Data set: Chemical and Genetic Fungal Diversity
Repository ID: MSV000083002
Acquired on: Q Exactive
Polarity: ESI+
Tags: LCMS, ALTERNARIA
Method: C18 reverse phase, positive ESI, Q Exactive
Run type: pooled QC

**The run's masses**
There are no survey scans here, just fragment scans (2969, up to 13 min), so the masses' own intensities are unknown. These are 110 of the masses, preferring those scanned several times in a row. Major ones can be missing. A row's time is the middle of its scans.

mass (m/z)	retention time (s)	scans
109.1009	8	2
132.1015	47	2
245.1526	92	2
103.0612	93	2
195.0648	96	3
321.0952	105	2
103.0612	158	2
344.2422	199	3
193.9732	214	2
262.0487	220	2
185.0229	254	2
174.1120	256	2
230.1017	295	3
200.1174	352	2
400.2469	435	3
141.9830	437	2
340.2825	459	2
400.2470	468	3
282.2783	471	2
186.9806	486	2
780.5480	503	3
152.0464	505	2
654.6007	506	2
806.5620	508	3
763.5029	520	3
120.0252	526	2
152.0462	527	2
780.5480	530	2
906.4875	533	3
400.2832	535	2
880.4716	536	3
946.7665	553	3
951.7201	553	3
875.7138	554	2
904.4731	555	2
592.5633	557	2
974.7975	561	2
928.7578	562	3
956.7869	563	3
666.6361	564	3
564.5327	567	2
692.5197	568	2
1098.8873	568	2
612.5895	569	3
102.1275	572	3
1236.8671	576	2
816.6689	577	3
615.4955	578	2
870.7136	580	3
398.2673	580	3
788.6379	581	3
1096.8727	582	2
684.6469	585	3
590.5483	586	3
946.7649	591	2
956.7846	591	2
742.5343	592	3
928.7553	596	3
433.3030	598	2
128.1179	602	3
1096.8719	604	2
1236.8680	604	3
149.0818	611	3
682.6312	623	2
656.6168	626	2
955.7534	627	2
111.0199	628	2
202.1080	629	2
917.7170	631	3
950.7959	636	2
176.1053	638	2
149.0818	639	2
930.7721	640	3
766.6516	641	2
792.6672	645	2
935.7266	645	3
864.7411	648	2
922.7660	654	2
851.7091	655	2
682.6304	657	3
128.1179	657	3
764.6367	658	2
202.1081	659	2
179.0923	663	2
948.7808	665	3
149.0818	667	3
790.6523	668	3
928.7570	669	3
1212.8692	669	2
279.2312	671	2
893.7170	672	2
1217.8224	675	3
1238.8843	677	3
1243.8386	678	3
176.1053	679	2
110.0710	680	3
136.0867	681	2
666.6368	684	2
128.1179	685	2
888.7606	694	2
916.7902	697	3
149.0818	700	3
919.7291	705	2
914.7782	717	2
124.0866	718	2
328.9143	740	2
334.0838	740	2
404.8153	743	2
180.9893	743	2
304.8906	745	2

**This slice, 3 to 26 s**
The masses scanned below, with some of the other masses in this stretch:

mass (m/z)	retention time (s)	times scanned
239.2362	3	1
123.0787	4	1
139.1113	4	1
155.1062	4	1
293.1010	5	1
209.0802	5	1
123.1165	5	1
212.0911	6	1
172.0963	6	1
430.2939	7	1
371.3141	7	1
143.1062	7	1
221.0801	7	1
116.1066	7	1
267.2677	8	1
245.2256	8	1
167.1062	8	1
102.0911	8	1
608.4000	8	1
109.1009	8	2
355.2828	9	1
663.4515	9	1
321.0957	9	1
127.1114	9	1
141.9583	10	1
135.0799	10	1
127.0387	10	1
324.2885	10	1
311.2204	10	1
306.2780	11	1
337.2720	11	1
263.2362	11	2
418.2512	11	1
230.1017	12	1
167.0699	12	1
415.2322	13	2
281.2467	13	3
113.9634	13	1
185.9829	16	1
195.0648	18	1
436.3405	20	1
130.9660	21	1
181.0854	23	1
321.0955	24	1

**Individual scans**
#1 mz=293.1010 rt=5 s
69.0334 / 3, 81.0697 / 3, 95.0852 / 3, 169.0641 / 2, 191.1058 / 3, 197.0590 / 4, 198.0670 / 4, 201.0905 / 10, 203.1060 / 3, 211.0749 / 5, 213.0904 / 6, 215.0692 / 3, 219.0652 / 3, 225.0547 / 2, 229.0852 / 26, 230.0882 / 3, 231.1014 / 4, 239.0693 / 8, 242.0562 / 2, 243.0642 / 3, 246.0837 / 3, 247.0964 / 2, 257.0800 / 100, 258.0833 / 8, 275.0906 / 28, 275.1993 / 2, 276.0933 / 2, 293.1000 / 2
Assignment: Altenuene, C15H16O6, [M+H]+, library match (level 2). SMILES COc1cc(O)c2c(c1)C1=CC(O)C(O)CC1(C)OC2=O.
Peaks: 69.0334: C4H5O+; 169.0641: C12H9O+ loss of C3H8O5; 191.1058: C12H15O2+ loss of C3H2O4; 197.0590: C13H9O2+; 201.0905: C13H13O2+ loss of C2H4O4; 203.1060: C13H15O2+ loss of C2H2O4; 211.0749: C14H11O2+; 213.0904: C14H13O2+ loss of CH4O4; 215.0692: C13H11O3+ loss of C2H6O3; 225.0547: C14H9O3+; 229.0852: C14H13O3+ loss of CH2O2 + H2O; 231.1014: C14H15O3+ loss of CH2O3; 239.0693: C15H11O3+ loss of 3 H2O; 257.0800: C15H13O4+ loss of 2 H2O; 275.0906: C15H15O5+ loss of H2O; 293.1000: C15H17O6+ (precursor)

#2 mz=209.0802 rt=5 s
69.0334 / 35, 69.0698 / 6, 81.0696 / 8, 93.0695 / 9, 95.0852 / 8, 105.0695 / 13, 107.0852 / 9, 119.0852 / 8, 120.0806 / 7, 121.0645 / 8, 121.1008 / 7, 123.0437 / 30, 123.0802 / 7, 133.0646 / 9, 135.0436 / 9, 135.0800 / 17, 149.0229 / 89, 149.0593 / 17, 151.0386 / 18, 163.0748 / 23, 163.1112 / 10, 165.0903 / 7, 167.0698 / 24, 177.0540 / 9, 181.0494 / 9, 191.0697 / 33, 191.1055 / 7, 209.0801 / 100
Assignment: Ion formula C11H13O4+; adduct and structure open. May be an in-source fragment.
Peaks: 69.0334: C4H5O+ loss of C7H8O3; 69.0698: C5H9+ loss of C6H4O4; 81.0696: C6H9+ loss of C5H4O4; 93.0695: C7H9+ loss of C4H4O4; 95.0852: C7H11+ loss of C4H2O4; 105.0695: C8H9+ loss of C3H4O4; 107.0852: C8H11+ loss of C3H2O4; 119.0852: C9H11+ loss of C2H2O4; 121.0645: C8H9O+ loss of C3H4O3; 121.1008: C9H13+ loss of C2O4; 123.0437: C7H7O2+ loss of C4H6O2; 123.0802: C8H11O+ loss of C3H2O3; 133.0646: C9H9O+ loss of C2H4O3; 135.0436: C8H7O2+ loss of C3H6O2; 135.0800: C9H11O+ loss of C2H2O3; 149.0229: C8H5O3+ loss of C3H8O; 149.0593: C9H9O2+ loss of C2H4O2; 151.0386: C8H7O3+ loss of C3H6O; 163.0748: C10H11O2+ loss of CH2O2; 165.0903: C10H13O2+ loss of CO2; 167.0698: C9H11O3+ loss of C2H2O; 177.0540: C10H9O3+ loss of CH4O; 181.0494: C9H9O4+ loss of C2H4; 191.0697: C11H11O3+ loss of H2O; 209.0801: C11H13O4+ (precursor)

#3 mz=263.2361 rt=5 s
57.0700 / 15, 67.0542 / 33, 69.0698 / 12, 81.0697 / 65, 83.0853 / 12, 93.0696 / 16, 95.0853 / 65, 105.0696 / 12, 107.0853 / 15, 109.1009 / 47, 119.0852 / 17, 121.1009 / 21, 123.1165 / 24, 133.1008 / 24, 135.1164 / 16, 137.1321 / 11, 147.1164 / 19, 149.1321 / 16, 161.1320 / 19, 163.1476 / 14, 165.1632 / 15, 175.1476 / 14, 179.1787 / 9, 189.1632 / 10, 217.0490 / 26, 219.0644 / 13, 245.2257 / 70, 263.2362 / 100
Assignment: Ion formula C18H31O+; adduct and structure open.
Peaks: 57.0700: C4H9+; 67.0542: C5H7+ loss of C13H24O; 69.0698: C5H9+ loss of C13H22O; 81.0697: C6H9+ loss of C12H22O; 83.0853: C6H11+ loss of C12H20O; 93.0696: C7H9+ loss of C11H22O; 95.0853: C7H11+ loss of C11H20O; 105.0696: C8H9+ loss of C10H22O; 107.0853: C8H11+ loss of C10H20O; 109.1009: C8H13+ loss of C10H18O; 119.0852: C9H11+ loss of C9H20O; 121.1009: C9H13+ loss of C9H18O; 123.1165: C9H15+ loss of C9H16O; 133.1008: C10H13+ loss of C8H18O; 135.1164: C10H15+ loss of C8H16O; 137.1321: C10H17+ loss of C8H14O; 147.1164: C11H15+ loss of C7H16O; 149.1321: C11H17+ loss of C7H14O; 161.1320: C12H17+ loss of C6H14O; 163.1476: C12H19+ loss of C6H12O; 165.1632: C12H21+ loss of C6H10O; 175.1476: C13H19+ loss of C5H12O; 179.1787: C13H23+ loss of C5H8O; 189.1632: C14H21+ loss of C4H10O; 245.2257: C18H29+ loss of H2O; 263.2362: C18H31O+ (precursor)

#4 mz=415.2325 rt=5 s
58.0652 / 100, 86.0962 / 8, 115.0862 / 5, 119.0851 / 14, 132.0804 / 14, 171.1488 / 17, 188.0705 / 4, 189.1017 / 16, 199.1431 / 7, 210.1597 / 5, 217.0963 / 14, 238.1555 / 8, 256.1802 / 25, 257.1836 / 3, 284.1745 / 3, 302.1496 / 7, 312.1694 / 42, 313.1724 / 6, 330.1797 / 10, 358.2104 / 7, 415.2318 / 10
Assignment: C22H30N4O4, seen as [M+H]+. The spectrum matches Tentoxin, O=C1NC(CC(C)C)C(=O)N(C)C(=Cc2ccccc2)C(=O)NCC(=O)N(C)C1C (MSI level 2). Isomers are not excluded.
Peaks: 58.0652: C3H8N+; 86.0962: C5H12N+; 115.0862: C5H11N2O+; 132.0804: C9H10N+; 171.1488: C9H19N2O+; 188.0705: C11H10NO2+; 189.1017: C11H13N2O+; 199.1431: C10H19N2O2+; 210.1597: C11H20N3O+; 217.0963: C12H13N2O2+ loss of C10H18N2O2; 256.1802: C16H22N3+ loss of C6H9NO4; 284.1745: C17H22N3O+ loss of C5H9NO3; 302.1496: C16H20N3O3+ loss of C6H11NO; 312.1694: C18H22N3O2+ loss of C4H9NO2; 330.1797: C18H24N3O3+ loss of C4H7NO; 358.2104: C20H28N3O3+ loss of C2H3NO; 415.2318: C22H31N4O4+ (precursor)

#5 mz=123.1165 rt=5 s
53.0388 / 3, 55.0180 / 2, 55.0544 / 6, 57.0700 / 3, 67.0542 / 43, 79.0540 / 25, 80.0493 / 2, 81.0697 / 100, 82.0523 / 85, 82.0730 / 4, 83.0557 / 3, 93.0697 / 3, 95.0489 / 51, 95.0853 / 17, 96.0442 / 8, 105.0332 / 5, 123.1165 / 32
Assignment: Ion formula C9H15+; adduct and structure open.
Peaks: 55.0544: C4H7+ loss of C5H8; 67.0542: C5H7+ loss of C4H8; 79.0540: C6H7+ loss of C3H8; 81.0697: C6H9+ loss of C3H6; 95.0853: C7H11+ loss of C2H4; 123.1165: C9H15+ (precursor)

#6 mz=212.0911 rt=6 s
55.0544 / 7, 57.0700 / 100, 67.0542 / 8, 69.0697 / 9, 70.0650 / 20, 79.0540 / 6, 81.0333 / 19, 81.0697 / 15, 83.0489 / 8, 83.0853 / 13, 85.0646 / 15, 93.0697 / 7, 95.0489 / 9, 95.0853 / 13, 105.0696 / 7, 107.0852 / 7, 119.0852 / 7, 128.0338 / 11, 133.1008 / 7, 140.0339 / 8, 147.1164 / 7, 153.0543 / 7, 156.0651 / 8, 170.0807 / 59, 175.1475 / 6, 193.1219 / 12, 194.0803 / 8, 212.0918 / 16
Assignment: Ion formula C10H14NO4+; adduct and structure open.
Peaks: 55.0544: C4H7+ loss of C6H7NO4; 57.0700: C4H9+ loss of C6H5NO4; 67.0542: C5H7+ loss of C5H7NO4; 69.0697: C5H9+ loss of C5H5NO4; 70.0650: C4H8N+ loss of C6H6O4; 79.0540: C6H7+ loss of C4H7NO4; 81.0333: C5H5O+ loss of C5H9NO3; 81.0697: C6H9+ loss of C4H5NO4; 83.0489: C5H7O+ loss of C5H7NO3; 83.0853: C6H11+ loss of C4H3NO4; 85.0646: C5H9O+ loss of C5H5NO3; 93.0697: C7H9+ loss of C3H5NO4; 95.0489: C6H7O+ loss of C4H7NO3; 95.0853: C7H11+ loss of C3H3NO4; 105.0696: C8H9+ loss of C2H5NO4; 107.0852: C8H11+ loss of C2H3NO4; 119.0852: C9H11+ loss of CH3NO4; 128.0338: C5H6NO3+ loss of C5H8O; 140.0339: C6H6NO3+ loss of C4H8O; 153.0543: C8H9O3+ loss of C2H5NO; 156.0651: C7H10NO3+ loss of C3H4O; 170.0807: C8H12NO3+ loss of C2H2O; 194.0803: C10H12NO3+ loss of H2O; 212.0918: C10H14NO4+ (precursor)

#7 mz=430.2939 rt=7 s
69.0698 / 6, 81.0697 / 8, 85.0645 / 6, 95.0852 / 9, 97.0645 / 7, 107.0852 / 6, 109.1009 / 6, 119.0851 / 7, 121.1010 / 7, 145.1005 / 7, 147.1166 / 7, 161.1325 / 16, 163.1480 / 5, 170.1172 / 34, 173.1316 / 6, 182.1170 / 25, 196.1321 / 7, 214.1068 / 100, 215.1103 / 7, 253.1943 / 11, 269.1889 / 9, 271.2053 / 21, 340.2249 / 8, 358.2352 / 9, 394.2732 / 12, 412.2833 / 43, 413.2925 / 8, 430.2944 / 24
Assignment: [M+H]+ of C26H39NO4; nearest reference CCC(C)c1c(O)c(C(=O)C2C3C(C)CC(C)CC3C=CC2C2(C)OC2C)c(O)n1C, or a close isomer.
Peaks: 69.0698: C5H9+; 81.0697: C6H9+; 95.0852: C7H11+; 97.0645: C6H9O+; 107.0852: C8H11+; 109.1009: C8H13+; 119.0851: C9H11+; 121.1010: C9H13+; 145.1005: C11H13+; 147.1166: C11H15+; 161.1325: C12H17+; 163.1480: C12H19+; 170.1172: C9H16NO2+; 182.1170: C10H16NO2+; 196.1321: C11H18NO2+; 214.1068: C10H16NO4+; 340.2249: C22H30NO2+ loss of C4H10O2; 394.2732: C26H36NO2+ loss of 2 H2O; 412.2833: C26H38NO3+ loss of H2O; 430.2944: C26H40NO4+ (precursor)

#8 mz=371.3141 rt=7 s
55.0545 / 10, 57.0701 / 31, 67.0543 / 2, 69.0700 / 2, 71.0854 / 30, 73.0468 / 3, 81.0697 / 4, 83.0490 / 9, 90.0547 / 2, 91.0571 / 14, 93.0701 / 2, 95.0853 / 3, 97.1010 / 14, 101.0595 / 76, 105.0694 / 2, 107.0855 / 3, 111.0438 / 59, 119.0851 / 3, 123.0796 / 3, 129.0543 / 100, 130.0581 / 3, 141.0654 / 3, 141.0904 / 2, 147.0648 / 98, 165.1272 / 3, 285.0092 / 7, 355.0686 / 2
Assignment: Formula C22H42O4, ion [M+H]+. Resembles Di(2-ethylhexyl) adipate (CCCCC(CC)COC(=O)CCCCC(=O)OCC(CC)CCCC) but not peak for peak; possibly an isomer.
Peaks: 55.0545: C4H7+; 57.0701: C4H9+; 71.0854: C5H11+; 83.0490: C5H7O+; 101.0595: C5H9O2+; 111.0438: C6H7O2+; 129.0543: C6H9O3+; 147.0648: C6H11O4+

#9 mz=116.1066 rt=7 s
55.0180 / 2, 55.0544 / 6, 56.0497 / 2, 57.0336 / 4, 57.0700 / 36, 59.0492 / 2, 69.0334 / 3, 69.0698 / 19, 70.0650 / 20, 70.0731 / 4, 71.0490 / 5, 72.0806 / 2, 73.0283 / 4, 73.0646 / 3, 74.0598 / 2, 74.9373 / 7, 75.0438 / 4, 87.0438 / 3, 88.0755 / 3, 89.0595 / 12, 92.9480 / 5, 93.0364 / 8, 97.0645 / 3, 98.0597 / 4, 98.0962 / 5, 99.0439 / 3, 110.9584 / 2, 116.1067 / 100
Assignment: Ion formula C6H14NO+; adduct and structure open.
Peaks: 55.0180: C3H3O+; 55.0544: C4H7+ loss of C2H7NO; 56.0497: C3H6N+ loss of C3H8O; 57.0336: C3H5O+ loss of C3H9N; 57.0700: C4H9+ loss of C2H5NO; 59.0492: C3H7O+ loss of C3H7N; 69.0698: C5H9+ loss of CH5NO; 70.0650: C4H8N+ loss of C2H6O; 71.0490: C4H7O+ loss of C2H7N; 72.0806: C4H10N+ loss of C2H4O; 73.0646: C4H9O+ loss of C2H5N; 74.0598: C3H8NO+ loss of C3H6; 88.0755: C4H10NO+ loss of C2H4; 98.0962: C6H12N+ loss of H2O; 116.1067: C6H14NO+ (precursor)

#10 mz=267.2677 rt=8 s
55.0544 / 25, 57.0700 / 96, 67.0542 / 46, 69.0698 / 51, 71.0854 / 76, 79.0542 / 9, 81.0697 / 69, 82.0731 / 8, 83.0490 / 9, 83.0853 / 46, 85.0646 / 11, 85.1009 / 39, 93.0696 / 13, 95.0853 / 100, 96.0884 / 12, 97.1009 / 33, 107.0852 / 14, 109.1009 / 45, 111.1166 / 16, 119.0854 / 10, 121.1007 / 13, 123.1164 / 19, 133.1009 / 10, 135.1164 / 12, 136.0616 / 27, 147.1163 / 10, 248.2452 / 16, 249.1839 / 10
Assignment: Ion formula C18H35O+; adduct and structure open.
Peaks: 55.0544: C4H7+; 57.0700: C4H9+; 67.0542: C5H7+; 69.0698: C5H9+ loss of C13H26O; 71.0854: C5H11+ loss of C13H24O; 79.0542: C6H7+; 81.0697: C6H9+ loss of C12H26O; 83.0490: C5H7O+ loss of C13H28; 83.0853: C6H11+ loss of C12H24O; 85.0646: C5H9O+ loss of C13H26; 85.1009: C6H13+ loss of C12H22O; 93.0696: C7H9+; 95.0853: C7H11+ loss of C11H24O; 97.1009: C7H13+ loss of C11H22O; 107.0852: C8H11+; 109.1009: C8H13+ loss of C10H22O; 111.1166: C8H15+ loss of C10H20O; 121.1007: C9H13+; 123.1164: C9H15+ loss of C9H20O; 135.1164: C10H15+

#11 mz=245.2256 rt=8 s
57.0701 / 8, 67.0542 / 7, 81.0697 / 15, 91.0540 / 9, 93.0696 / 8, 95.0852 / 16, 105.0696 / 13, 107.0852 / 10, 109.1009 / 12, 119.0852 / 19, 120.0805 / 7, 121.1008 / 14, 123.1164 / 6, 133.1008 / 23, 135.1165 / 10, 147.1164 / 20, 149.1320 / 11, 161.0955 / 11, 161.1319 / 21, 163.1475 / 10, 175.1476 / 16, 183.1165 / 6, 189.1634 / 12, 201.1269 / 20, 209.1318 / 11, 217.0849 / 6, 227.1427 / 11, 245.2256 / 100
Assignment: Formula only (level 4): ion C18H29+; adduct uncertain.
Peaks: 57.0701: C4H9+ loss of C14H20; 67.0542: C5H7+ loss of C13H22; 81.0697: C6H9+ loss of C12H20; 91.0540: C7H7+ loss of C11H22; 93.0696: C7H9+ loss of C11H20; 95.0852: C7H11+ loss of C11H18; 105.0696: C8H9+ loss of C10H20; 107.0852: C8H11+ loss of C10H18; 109.1009: C8H13+ loss of C10H16; 119.0852: C9H11+ loss of C9H18; 121.1008: C9H13+ loss of C9H16; 123.1164: C9H15+ loss of C9H14; 133.1008: C10H13+ loss of C8H16; 135.1165: C10H15+ loss of C8H14; 147.1164: C11H15+ loss of C7H14; 149.1320: C11H17+ loss of C7H12; 161.1319: C12H17+ loss of C6H12; 163.1475: C12H19+ loss of C6H10; 175.1476: C13H19+ loss of C5H10; 189.1634: C14H21+ loss of C4H8; 245.2256: C18H29+ (precursor)

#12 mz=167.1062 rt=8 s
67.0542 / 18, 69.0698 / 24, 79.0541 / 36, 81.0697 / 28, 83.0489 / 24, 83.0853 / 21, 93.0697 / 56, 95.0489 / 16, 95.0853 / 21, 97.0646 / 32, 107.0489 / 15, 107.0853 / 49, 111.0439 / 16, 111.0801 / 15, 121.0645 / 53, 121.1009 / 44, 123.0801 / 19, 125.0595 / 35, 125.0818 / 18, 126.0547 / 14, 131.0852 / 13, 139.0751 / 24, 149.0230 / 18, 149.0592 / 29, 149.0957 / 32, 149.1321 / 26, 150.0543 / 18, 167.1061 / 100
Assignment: Ion formula C10H15O2+; adduct and structure open.
Peaks: 67.0542: C5H7+ loss of C5H8O2; 69.0698: C5H9+ loss of C5H6O2; 79.0541: C6H7+ loss of C4H8O2; 81.0697: C6H9+ loss of C4H6O2; 83.0489: C5H7O+ loss of C5H8O; 83.0853: C6H11+ loss of C4H4O2; 93.0697: C7H9+ loss of C3H6O2; 95.0489: C6H7O+ loss of C4H8O; 95.0853: C7H11+ loss of C3H4O2; 97.0646: C6H9O+ loss of C4H6O; 107.0489: C7H7O+ loss of C3H8O; 107.0853: C8H11+ loss of C2H4O2; 111.0439: C6H7O2+ loss of C4H8; 111.0801: C7H11O+ loss of C3H4O; 121.0645: C8H9O+ loss of C2H6O; 121.1009: C9H13+ loss of CH2O2; 123.0801: C8H11O+ loss of C2H4O; 125.0595: C7H9O2+ loss of C3H6; 131.0852: C10H11+ loss of 2 H2O; 139.0751: C8H11O2+ loss of C2H4; 149.0957: C10H13O+ loss of H2O; 167.1061: C10H15O2+ (precursor)

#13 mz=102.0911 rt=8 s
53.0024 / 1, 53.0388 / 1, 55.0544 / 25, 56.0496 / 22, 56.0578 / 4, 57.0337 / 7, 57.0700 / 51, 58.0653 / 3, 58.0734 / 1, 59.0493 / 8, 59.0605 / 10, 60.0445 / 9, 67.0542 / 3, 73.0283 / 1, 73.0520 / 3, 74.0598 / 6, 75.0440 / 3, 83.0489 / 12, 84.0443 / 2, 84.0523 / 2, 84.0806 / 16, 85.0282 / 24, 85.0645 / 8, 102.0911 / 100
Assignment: Ion formula C5H12NO+; adduct and structure open.
Peaks: 55.0544: C4H7+ loss of CH5NO; 56.0496: C3H6N+ loss of C2H6O; 57.0337: C3H5O+ loss of C2H7N; 57.0700: C4H9+ loss of CH3NO; 58.0653: C3H8N+ loss of C2H4O; 59.0493: C3H7O+ loss of C2H5N; 60.0445: C2H6NO+ loss of C3H6; 67.0542: C5H7+ loss of H2O + NH3; 74.0598: C3H8NO+ loss of C2H4; 84.0806: C5H10N+ loss of H2O; 85.0645: C5H9O+ loss of NH3; 102.0911: C5H12NO+ (precursor)

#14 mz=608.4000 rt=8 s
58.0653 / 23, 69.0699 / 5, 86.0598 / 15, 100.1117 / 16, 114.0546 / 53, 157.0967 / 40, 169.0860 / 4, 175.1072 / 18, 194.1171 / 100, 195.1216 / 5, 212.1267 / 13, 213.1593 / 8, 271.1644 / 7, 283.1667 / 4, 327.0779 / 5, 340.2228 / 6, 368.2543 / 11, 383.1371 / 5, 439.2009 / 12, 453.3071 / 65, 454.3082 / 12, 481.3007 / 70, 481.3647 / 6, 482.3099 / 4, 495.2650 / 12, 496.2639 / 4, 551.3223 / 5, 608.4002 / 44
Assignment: Ion C31H54N5O7+, likely [M+H]+ of C31H53N5O7; structure open. Likely class: Peptidomimetics.
Ranked candidates for C31H53N5O7 [M+H]+: CCC(C)C1NC(=O)C2CCCN2C(=O)C(C(C)CC)OC(=O)CCNC(=O)C(C)N(C)C(=O)C(C(C)CC)N(C)C1=O 7%; CCC(C)C1N=C(O)C2CCCN2C(=O)C(CC(C)C)OC(=O)CCN=C(O)C(C)N(C)C(=O)C(C(C)CC)N(C)C1=O 6%; not listed 87%
Peaks: 58.0653: C3H8N+; 69.0699: C5H9+; 86.0598: C4H8NO+; 100.1117: C6H14N+; 114.0546: C5H8NO2+; 157.0967: C7H13N2O2+; 175.1072: C7H15N2O3+; 194.1171: C11H16NO2+; 212.1267: C11H18NO3+; 213.1593: C11H21N2O2+; 271.1644: C13H23N2O4+; 340.2228: C17H30N3O4+; 368.2543: C19H34N3O4+; 481.3007: C24H41N4O6+ loss of C7H13NO; 608.4002: C31H54N5O7+ (precursor)

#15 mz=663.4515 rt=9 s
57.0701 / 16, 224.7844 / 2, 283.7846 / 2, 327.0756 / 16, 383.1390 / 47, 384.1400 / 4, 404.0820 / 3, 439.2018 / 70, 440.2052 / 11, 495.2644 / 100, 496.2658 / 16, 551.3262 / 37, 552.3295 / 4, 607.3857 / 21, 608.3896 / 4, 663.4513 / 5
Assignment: [M+H]+ of Tris(2,4-di-tert-butylphenyl)phosphate (C42H63O4P); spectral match. CC(C)(C)c1ccc(OP(=O)(Oc2ccc(C(C)(C)C)cc2C(C)(C)C)Oc2ccc(C(C)(C)C)cc2C(C)(C)C)c(C(C)(C)C)c1 No standard was run, so an isomer is possible.
Peaks: 383.1390: C22H24O4P+; 439.2018: C26H32O4P+; 495.2644: C30H40O4P+ loss of C12H24; 551.3262: C34H48O4P+ loss of C8H16; 663.4513: C42H64O4P+ (precursor)

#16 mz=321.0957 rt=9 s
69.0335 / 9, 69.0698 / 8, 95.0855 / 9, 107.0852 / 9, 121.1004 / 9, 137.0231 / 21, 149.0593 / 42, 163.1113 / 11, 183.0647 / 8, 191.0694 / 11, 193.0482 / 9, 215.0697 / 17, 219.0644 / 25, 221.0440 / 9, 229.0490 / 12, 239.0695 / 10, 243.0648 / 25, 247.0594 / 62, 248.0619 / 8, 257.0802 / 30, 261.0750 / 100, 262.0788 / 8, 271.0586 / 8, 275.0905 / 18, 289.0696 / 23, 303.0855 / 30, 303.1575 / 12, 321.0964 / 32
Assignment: Ion formula C16H17O7+; adduct and structure open.
Peaks: 69.0335: C4H5O+; 69.0698: C5H9+; 95.0855: C7H11+; 107.0852: C8H11+; 121.1004: C9H13+ loss of C7H4O7; 137.0231: C7H5O3+ loss of C9H12O4; 149.0593: C9H9O2+ loss of C7H8O5; 183.0647: C9H11O4+ loss of C7H6O3; 191.0694: C11H11O3+ loss of C5H6O4; 193.0482: C10H9O4+ loss of C6H8O3; 215.0697: C13H11O3+ loss of C3H6O4; 219.0644: C12H11O4+ loss of C4H6O3; 221.0440: C11H9O5+ loss of C5H8O2; 229.0490: C13H9O4+ loss of C3H8O3; 239.0695: C15H11O3+; 243.0648: C14H11O4+ loss of C2H6O3; 247.0594: C13H11O5+ loss of C3H6O2; 257.0802: C15H13O4+ loss of CH2O2 + H2O; 261.0750: C14H13O5+ loss of C2H4O2; 271.0586: C15H11O5+; 275.0905: C15H15O5+ loss of CH2O2; 289.0696: C15H13O6+ loss of CH4O; 303.0855: C16H15O6+ loss of H2O; 321.0964: C16H17O7+ (precursor)

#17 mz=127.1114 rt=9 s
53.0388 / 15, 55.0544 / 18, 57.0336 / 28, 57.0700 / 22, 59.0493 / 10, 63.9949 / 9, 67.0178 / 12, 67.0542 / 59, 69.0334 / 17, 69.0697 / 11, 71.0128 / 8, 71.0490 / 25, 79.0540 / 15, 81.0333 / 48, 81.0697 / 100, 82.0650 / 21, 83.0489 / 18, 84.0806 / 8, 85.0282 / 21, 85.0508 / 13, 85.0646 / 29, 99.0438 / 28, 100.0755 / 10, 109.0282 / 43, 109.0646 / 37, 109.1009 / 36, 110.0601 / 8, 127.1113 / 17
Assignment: Ion C8H15O+, likely [M+H]+ of C8H14O; structure open.
Peaks: 53.0388: C4H5+ loss of C4H10O; 55.0544: C4H7+ loss of C4H8O; 57.0336: C3H5O+ loss of C5H10; 57.0700: C4H9+ loss of C4H6O; 59.0493: C3H7O+ loss of C5H8; 67.0542: C5H7+ loss of C3H8O; 69.0334: C4H5O+ loss of C4H10; 69.0697: C5H9+ loss of C3H6O; 71.0490: C4H7O+ loss of C4H8; 79.0540: C6H7+; 81.0697: C6H9+ loss of C2H6O; 83.0489: C5H7O+ loss of C3H8; 85.0646: C5H9O+ loss of C3H6; 109.1009: C8H13+ loss of H2O; 127.1113: C8H15O+ (precursor)

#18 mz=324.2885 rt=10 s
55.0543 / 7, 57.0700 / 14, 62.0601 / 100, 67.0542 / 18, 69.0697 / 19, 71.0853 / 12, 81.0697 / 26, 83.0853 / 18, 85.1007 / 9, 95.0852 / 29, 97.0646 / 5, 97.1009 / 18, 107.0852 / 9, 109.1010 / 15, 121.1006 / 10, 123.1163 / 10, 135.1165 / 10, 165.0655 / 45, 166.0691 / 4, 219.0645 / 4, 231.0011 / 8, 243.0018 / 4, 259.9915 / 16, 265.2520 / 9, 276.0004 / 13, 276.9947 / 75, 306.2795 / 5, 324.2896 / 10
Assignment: NAE 18:2, C20H37NO2, [M+H]+; N-acylethanolamine by its class-specific fragments.
Peaks: 55.0543: C4H7+; 57.0700: C4H9+; 62.0601: C2H8NO+; 67.0542: C5H7+; 69.0697: C5H9+; 71.0853: C5H11+; 81.0697: C6H9+; 83.0853: C6H11+; 85.1007: C6H13+; 95.0852: C7H11+; 97.0646: C6H9O+; 97.1009: C7H13+; 107.0852: C8H11+; 109.1010: C8H13+; 121.1006: C9H13+; 123.1163: C9H15+; 135.1165: C10H15+ loss of C10H23NO2; 265.2520: C18H33O+ loss of C2H5NO; 324.2896: C20H38NO2+ (precursor)

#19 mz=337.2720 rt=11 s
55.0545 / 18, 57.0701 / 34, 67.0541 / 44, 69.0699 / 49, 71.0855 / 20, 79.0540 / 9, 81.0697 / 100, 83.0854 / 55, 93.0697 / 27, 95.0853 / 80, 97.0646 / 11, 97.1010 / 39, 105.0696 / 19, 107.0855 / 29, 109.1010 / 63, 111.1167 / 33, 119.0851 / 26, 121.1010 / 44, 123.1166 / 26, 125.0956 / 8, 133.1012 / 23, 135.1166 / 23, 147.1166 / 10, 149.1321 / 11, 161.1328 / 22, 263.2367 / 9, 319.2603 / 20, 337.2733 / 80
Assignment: Ion formula C21H37O3+; adduct and structure open.
Peaks: 55.0545: C4H7+; 57.0701: C4H9+; 67.0541: C5H7+; 69.0699: C5H9+; 71.0855: C5H11+; 79.0540: C6H7+; 81.0697: C6H9+; 83.0854: C6H11+; 93.0697: C7H9+; 95.0853: C7H11+; 97.0646: C6H9O+; 97.1010: C7H13+; 105.0696: C8H9+; 107.0855: C8H11+; 109.1010: C8H13+; 111.1167: C8H15+; 119.0851: C9H11+; 121.1010: C9H13+; 123.1166: C9H15+; 125.0956: C8H13O+; 133.1012: C10H13+; 135.1166: C10H15+; 147.1166: C11H15+ loss of C10H22O3; 149.1321: C11H17+ loss of C10H20O3; 161.1328: C12H17+ loss of C9H20O3; 263.2367: C18H31O+ loss of C3H6O2; 337.2733: C21H37O3+ (precursor)

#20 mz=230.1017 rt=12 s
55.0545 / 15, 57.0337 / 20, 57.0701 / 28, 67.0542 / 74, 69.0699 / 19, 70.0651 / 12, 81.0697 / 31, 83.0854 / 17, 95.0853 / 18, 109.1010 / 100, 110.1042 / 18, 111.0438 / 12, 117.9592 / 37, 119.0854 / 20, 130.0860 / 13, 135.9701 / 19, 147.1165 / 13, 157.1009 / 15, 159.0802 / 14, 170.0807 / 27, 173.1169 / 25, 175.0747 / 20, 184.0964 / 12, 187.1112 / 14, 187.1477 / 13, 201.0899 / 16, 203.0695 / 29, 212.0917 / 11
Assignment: Ion formula C10H16NO5+; adduct and structure open.
Peaks: 55.0545: C4H7+ loss of C6H9NO5; 57.0337: C3H5O+ loss of C7H11NO4; 57.0701: C4H9+ loss of C6H7NO5; 67.0542: C5H7+ loss of C5H9NO5; 69.0699: C5H9+ loss of C5H7NO5; 70.0651: C4H8N+ loss of C6H8O5; 81.0697: C6H9+ loss of C4H7NO5; 83.0854: C6H11+ loss of C4H5NO5; 95.0853: C7H11+ loss of C3H5NO5; 109.1010: C8H13+ loss of C2H3NO5; 111.0438: C6H7O2+ loss of C4H9NO3; 119.0854: C9H11+ loss of CH5NO5; 130.0860: C6H12NO2+ loss of C4H4O3; 170.0807: C8H12NO3+ loss of C2H4O2; 184.0964: C9H14NO3+ loss of CH2O2; 212.0917: C10H14NO4+ loss of H2O

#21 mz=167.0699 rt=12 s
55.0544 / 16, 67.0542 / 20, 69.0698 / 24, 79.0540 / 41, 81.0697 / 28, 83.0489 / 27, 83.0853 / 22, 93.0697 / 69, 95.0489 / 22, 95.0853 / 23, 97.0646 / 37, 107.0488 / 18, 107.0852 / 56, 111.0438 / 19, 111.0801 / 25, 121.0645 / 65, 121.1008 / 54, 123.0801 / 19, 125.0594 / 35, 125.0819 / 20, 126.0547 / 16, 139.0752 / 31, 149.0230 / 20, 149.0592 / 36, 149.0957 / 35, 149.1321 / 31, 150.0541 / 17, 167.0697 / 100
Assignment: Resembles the [M+H]+ spectrum of 2-(hydroxymethyl)benzoic acid (O=C(O)c1ccccc1CO, m/z 153.0546); the precursor differs by +CH2. That gives C9H10O3 ([M+H]+). The scaffold is a hypothesis.
Peaks: 55.0544: C4H7+ loss of C5H4O3; 67.0542: C5H7+ loss of C4H4O3; 69.0698: C5H9+ loss of C4H2O3; 79.0540: C6H7+ loss of C3H4O3; 81.0697: C6H9+ loss of C3H2O3; 83.0489: C5H7O+ loss of C4H4O2; 83.0853: C6H11+ loss of C3O3; 93.0697: C7H9+ loss of C2H2O3; 95.0489: C6H7O+ loss of C3H4O2; 95.0853: C7H11+ loss of C2O3; 97.0646: C6H9O+ loss of C3H2O2; 107.0488: C7H7O+ loss of C2H4O2; 111.0438: C6H7O2+ loss of C3H4O; 111.0801: C7H11O+ loss of C2O2; 121.0645: C8H9O+ loss of CH2O2; 125.0594: C7H9O2+ loss of C2H2O; 139.0752: C8H11O2+ loss of CO; 149.0592: C9H9O2+ loss of H2O; 167.0697: C9H11O3+ (precursor)

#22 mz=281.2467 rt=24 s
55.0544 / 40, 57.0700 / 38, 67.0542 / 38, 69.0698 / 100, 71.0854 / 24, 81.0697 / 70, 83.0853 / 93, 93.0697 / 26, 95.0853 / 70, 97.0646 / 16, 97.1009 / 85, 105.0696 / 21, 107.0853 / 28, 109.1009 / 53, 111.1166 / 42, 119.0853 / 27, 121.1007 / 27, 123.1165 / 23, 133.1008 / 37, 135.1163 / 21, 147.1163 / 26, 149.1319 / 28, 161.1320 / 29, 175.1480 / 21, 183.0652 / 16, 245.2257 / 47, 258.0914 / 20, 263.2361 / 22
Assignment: Ion formula C18H33O2+; adduct and structure open.
Peaks: 55.0544: C4H7+; 57.0700: C4H9+; 67.0542: C5H7+; 69.0698: C5H9+; 71.0854: C5H11+; 81.0697: C6H9+; 83.0853: C6H11+ loss of C12H22O2; 93.0697: C7H9+ loss of C11H24O2; 95.0853: C7H11+ loss of C11H22O2; 97.0646: C6H9O+ loss of C12H24O; 97.1009: C7H13+ loss of C11H20O2; 105.0696: C8H9+; 107.0853: C8H11+ loss of C10H22O2; 109.1009: C8H13+ loss of C10H20O2; 111.1166: C8H15+ loss of C10H18O2; 119.0853: C9H11+; 121.1007: C9H13+ loss of C9H20O2; 123.1165: C9H15+ loss of C9H18O2; 133.1008: C10H13+; 135.1163: C10H15+ loss of C8H18O2; 147.1163: C11H15+; 149.1319: C11H17+ loss of C7H16O2; 245.2257: C18H29+ loss of 2 H2O; 263.2361: C18H31O+ loss of H2O

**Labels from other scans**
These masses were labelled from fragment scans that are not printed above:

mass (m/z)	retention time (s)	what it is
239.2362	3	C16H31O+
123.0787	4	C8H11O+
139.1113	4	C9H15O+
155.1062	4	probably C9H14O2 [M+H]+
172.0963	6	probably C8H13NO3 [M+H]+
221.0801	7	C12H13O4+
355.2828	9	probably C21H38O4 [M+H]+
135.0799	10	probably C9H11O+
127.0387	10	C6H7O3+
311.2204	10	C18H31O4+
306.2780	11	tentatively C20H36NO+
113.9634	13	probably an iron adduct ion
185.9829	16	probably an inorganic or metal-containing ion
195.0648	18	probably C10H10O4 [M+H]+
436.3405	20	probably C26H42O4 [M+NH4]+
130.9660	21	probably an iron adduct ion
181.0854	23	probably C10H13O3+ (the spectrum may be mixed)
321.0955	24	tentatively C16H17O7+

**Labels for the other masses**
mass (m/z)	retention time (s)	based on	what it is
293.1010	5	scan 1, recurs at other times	putatively Altenuene, C15H16O6 [M+H]+ (perhaps background, or a peak's tail)
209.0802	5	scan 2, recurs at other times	C11H13O4+ (perhaps background, or a peak's tail)
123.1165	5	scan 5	C9H15+
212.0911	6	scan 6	C10H14NO4+
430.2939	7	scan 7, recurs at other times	tentatively CCC(C)c1c(O)c(C(=O)C2C3C(C)CC(C)CC3C=CC2C2(C)OC2C)c(O)n1C or an isomer, C26H39NO4 [M+H]+ (perhaps background, or a peak's tail)
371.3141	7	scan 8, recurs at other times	tentatively Di(2-ethylhexyl) adipate or an isomer, C22H42O4 [M+H]+, usually a lab contaminant (perhaps background, or a peak's tail)
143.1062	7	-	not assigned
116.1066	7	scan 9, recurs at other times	C6H14NO+ (perhaps background, or a peak's tail)
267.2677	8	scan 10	C18H35O+
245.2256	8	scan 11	C18H29+
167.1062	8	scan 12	C10H15O2+
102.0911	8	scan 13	C5H12NO+
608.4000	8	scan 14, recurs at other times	probably C31H53N5O7 [M+H]+ (perhaps background, or a peak's tail)
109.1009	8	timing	probably [M+H-H2O]+ of the molecule that gives 127.1114 (C8H14O)
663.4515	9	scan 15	putatively Tris(2,4-di-tert-butylphenyl)phosphate, C42H63O4P [M+H]+, usually a lab contaminant
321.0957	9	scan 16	C16H17O7+
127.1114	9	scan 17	probably C8H14O [M+H]+
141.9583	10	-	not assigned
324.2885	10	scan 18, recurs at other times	NAE 18:2, C20H37NO2 [M+H]+ (perhaps background, or a peak's tail)
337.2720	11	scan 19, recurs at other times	C21H37O3+ (perhaps background, or a peak's tail)
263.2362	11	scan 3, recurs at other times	C18H31O+ (perhaps background, or a peak's tail)
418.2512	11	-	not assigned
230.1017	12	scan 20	C10H16NO5+
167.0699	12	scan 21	probably C9H10O3 [M+H]+
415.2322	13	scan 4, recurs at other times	putatively Tentoxin or an isomer, C22H30N4O4 [M+H]+ (perhaps background, or a peak's tail)
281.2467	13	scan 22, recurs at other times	C18H33O2+ (perhaps background, or a peak's tail)

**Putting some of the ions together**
- At 9 s, 2 masses probably come from one molecule, C8H14O: 127.1114 [M+H]+ and 109.1009 [M+H-H2O]+.